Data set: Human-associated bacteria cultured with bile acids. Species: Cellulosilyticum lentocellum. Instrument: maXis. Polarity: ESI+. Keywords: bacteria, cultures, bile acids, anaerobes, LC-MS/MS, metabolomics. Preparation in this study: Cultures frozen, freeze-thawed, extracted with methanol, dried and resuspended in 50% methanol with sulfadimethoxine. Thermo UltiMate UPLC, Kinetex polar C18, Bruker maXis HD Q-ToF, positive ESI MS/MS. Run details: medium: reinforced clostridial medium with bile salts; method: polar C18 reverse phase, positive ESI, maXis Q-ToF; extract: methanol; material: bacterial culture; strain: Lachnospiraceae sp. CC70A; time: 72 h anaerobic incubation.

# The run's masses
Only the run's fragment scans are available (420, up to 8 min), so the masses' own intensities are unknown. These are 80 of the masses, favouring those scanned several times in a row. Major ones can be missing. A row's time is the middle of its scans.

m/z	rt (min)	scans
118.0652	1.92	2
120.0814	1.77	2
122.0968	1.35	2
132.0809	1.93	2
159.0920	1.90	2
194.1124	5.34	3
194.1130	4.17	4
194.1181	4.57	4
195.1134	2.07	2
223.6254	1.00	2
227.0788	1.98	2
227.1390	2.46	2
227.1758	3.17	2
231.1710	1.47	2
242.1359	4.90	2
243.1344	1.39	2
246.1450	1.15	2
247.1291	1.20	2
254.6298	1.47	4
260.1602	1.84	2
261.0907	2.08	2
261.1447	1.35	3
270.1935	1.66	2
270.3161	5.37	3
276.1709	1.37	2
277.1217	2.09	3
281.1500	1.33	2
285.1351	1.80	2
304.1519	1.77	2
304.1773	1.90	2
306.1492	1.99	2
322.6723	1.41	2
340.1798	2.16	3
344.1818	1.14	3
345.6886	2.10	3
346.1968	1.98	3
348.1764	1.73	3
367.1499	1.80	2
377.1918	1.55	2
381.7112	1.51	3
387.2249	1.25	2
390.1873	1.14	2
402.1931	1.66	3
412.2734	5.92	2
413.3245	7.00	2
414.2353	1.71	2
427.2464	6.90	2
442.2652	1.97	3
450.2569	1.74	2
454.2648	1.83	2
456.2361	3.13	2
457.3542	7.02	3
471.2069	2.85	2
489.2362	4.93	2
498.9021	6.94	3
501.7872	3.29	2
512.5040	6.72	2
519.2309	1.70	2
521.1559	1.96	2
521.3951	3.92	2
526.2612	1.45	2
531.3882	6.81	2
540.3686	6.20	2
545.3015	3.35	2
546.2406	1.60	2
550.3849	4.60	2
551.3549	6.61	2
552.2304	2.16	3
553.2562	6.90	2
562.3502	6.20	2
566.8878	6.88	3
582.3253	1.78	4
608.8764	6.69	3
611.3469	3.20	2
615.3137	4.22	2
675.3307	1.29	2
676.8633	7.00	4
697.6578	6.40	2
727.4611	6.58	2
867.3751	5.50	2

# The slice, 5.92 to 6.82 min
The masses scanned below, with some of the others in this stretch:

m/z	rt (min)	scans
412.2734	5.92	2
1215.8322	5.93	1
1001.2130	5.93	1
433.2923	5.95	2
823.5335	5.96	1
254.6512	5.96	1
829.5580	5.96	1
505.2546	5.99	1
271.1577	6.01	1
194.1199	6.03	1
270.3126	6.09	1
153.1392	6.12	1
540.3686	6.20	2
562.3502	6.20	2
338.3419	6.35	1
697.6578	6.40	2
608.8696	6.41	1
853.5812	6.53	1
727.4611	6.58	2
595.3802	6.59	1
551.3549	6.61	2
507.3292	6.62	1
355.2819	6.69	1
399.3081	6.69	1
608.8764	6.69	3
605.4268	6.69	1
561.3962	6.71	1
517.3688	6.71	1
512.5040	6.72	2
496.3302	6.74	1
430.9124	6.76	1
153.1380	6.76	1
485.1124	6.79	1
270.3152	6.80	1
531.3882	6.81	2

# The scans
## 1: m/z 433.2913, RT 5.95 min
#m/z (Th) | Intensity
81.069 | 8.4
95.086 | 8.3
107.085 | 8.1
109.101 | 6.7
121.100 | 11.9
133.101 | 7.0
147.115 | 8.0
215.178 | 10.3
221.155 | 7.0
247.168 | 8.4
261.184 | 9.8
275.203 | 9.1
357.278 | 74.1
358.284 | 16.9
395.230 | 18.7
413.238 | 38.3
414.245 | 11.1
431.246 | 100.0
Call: Composition C24H42NaO5+; not identified further. This ion alone may not settle the call. Some main peaks are unassigned, so the spectrum may be mixed.

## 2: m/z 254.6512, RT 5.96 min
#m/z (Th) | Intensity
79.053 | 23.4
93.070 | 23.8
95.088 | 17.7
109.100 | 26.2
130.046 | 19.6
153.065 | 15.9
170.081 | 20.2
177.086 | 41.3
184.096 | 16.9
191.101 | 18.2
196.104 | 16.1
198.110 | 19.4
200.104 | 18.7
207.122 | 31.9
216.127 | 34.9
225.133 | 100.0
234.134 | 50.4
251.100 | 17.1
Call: Unknown.

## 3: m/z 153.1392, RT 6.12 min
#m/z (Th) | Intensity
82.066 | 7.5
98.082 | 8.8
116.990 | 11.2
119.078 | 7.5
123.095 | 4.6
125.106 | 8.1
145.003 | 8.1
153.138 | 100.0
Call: Best ion formula, uncertain: C9H17N2+.

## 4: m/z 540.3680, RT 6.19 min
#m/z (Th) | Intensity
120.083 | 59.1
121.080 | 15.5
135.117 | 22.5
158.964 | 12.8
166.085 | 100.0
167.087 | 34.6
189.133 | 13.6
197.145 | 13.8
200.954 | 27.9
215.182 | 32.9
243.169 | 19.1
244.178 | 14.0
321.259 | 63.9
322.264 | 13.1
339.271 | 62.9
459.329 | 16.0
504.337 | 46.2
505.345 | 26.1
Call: [M+H]+ of C33H49NO5; a weak lead is Phe-DCA, CC(CCC(=O)NC(Cc1ccccc1)C(=O)O)C1CCC2C3CCC4CC(O)CCC4(C)C3CC(O)C12C or something close to it.

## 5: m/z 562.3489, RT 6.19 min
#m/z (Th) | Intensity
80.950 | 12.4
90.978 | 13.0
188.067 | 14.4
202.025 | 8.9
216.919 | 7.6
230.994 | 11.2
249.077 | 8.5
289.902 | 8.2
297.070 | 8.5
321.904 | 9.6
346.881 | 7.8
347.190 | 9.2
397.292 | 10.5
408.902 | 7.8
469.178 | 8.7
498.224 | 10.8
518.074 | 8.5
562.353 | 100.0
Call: Appears at about the same time as scan 4, and together they fit one molecule, C33H49NO5, as [M+H]+ there and [M+Na]+ here. That would make the ion C33H49NNaO5+.

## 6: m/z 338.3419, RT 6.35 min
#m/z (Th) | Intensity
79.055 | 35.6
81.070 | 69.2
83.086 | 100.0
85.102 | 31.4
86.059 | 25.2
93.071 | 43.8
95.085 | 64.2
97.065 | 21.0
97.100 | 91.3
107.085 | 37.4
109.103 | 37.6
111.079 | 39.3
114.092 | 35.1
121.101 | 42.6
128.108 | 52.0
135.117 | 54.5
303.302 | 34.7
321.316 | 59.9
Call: C22H44NO+; most likely C22H43NO as [M+H]+. No structure assigned. Likely class: Fatty Acyls.
Peak formulas, by exact mass: 79.055: C6H7+; 81.070: C6H9+; 83.086: C6H11+; 86.059: C4H8NO+; 95.085: C7H11+; 97.065: C6H9O+; 97.100: C7H13+; 107.085: C8H11+; 114.092: C6H12NO+; 121.101: C9H13+; 128.108: C7H14NO+; 135.117: C10H15+; 321.316: C22H41O+ loss of NH3

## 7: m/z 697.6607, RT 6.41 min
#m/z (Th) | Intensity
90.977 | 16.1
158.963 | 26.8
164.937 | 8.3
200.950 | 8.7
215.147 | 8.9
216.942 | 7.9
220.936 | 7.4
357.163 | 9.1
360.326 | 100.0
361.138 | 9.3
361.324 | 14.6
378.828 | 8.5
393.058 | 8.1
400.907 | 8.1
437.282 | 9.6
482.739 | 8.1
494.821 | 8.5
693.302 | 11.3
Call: Comes out with scan 6, and the two masses fit one molecule, C22H43NO, as [M+H]+ there and [2M+Na]+ here. The ion is then C44H86N2NaO2+.

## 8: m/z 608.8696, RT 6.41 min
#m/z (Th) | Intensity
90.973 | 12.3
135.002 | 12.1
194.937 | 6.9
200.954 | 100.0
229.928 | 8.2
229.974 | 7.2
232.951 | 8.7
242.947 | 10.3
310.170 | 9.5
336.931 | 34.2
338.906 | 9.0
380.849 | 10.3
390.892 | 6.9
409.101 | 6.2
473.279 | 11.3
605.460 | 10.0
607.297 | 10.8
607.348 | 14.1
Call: Reads as inorganic or metal-containing ion.

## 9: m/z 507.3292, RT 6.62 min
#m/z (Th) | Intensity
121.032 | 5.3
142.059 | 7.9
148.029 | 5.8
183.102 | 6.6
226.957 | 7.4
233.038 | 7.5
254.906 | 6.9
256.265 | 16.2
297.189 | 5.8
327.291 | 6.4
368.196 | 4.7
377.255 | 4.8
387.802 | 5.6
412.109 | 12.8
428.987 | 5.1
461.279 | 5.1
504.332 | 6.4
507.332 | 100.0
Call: Best ion formula, uncertain: C29H47O7+. This scan alone may not settle the call.

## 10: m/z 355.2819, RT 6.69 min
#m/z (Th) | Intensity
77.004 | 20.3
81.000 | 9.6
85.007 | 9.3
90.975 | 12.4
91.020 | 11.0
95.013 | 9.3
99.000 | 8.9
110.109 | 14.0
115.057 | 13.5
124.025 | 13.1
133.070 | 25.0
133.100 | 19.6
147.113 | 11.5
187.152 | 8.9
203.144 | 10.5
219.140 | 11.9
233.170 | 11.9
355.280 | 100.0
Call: By mass alone: 147.113 C6H15N2O2+, 133.100 C10H13+, 95.013 C5H3O2+.

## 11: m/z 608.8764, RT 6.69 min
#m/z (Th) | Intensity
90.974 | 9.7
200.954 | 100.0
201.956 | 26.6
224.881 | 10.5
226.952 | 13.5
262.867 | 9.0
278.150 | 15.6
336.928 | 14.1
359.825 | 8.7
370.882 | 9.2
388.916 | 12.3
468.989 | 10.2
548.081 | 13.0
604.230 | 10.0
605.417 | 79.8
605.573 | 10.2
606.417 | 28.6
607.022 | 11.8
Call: Reads as inorganic or metal-containing ion. This scan alone may not settle the call.

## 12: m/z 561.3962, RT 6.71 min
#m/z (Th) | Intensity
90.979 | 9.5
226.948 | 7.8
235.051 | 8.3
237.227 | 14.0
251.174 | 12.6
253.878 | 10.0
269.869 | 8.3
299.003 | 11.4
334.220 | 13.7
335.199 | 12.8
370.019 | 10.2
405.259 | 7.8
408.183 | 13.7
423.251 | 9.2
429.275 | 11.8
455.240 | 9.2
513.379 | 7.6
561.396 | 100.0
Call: Best ion formula, uncertain: C28H58NaO9+. This scan alone may not settle the call.

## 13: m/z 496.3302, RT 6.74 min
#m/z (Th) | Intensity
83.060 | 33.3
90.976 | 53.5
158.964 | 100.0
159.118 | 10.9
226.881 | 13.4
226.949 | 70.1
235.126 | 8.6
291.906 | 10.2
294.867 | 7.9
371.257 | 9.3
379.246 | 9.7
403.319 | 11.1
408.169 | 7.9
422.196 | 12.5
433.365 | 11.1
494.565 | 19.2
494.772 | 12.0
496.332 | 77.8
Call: By mass alone: 159.118 C12H15+, 83.060 C4H7N2+.

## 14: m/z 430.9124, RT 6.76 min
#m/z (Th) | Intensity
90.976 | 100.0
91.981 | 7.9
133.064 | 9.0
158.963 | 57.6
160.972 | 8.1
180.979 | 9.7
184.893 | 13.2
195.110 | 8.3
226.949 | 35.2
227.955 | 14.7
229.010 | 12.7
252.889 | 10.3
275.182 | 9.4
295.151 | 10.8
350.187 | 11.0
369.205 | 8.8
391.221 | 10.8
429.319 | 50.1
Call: Reads as salt cluster ion. This scan alone may not settle the call.

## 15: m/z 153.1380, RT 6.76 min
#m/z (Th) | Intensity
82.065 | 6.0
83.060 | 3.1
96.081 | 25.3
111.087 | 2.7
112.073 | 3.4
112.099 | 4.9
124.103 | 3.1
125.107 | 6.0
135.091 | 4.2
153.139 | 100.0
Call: Best ion formula, uncertain: C9H17N2+.
Peak formulas, by exact mass: 82.065: C5H8N+ loss of C4H9N; 83.060: C4H7N2+ loss of C5H10; 96.081: C6H10N+ loss of C3H7N; 125.107: C7H13N2+ loss of C2H4; 153.139: C9H17N2+ precursor

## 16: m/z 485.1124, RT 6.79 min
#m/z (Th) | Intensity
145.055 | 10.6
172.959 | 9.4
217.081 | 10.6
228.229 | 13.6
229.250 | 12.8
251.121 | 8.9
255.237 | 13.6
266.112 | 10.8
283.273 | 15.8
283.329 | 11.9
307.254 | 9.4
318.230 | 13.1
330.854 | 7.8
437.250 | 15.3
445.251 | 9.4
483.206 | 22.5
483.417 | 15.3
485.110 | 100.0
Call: Best ion formula, uncertain: C23H21F3N2NaO3S+. This ion alone may not settle the call.

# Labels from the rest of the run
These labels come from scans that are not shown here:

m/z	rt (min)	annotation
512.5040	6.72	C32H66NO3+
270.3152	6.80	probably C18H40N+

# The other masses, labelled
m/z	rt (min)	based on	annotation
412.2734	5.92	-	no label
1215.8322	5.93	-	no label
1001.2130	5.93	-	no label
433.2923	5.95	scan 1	probably C24H42NaO5+ (the spectrum may be mixed)
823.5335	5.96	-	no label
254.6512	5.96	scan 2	no label
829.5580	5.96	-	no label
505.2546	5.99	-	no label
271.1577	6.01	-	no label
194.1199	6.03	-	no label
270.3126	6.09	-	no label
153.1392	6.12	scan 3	tentatively C9H17N2+
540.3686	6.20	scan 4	tentatively Phe-DCA or an isomer, C33H49NO5 [M+H]+
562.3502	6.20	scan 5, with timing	probably [M+Na]+ of the molecule that gives 540.3686 (tentatively Phe-DCA or an isomer)
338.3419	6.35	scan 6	probably C22H43NO [M+H]+
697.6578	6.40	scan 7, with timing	probably [2M+Na]+ of the molecule that gives 338.3419 (C22H43NO)
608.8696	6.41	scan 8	probably an inorganic or metal-containing ion
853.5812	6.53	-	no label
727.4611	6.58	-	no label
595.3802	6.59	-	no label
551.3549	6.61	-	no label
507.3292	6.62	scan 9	tentatively C29H47O7+
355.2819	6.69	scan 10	no label
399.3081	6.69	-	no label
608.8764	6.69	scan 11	probably an inorganic or metal-containing ion
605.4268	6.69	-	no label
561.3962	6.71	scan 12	tentatively C28H58NaO9+
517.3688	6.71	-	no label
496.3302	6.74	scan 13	no label
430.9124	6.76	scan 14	probably a salt cluster ion
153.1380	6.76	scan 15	tentatively C9H17N2+
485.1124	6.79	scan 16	tentatively C23H21F3N2NaO3S+
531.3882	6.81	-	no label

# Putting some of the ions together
- At 6.20 min, 2 masses probably come from one molecule, tentatively Phe-DCA or an isomer (C33H49NO5): 540.3686 [M+H]+ and 562.3502 [M+Na]+.
- At 6.35 min, 2 masses probably come from one molecule, C22H43NO: 338.3419 [M+H]+ and 697.6578 [2M+Na]+.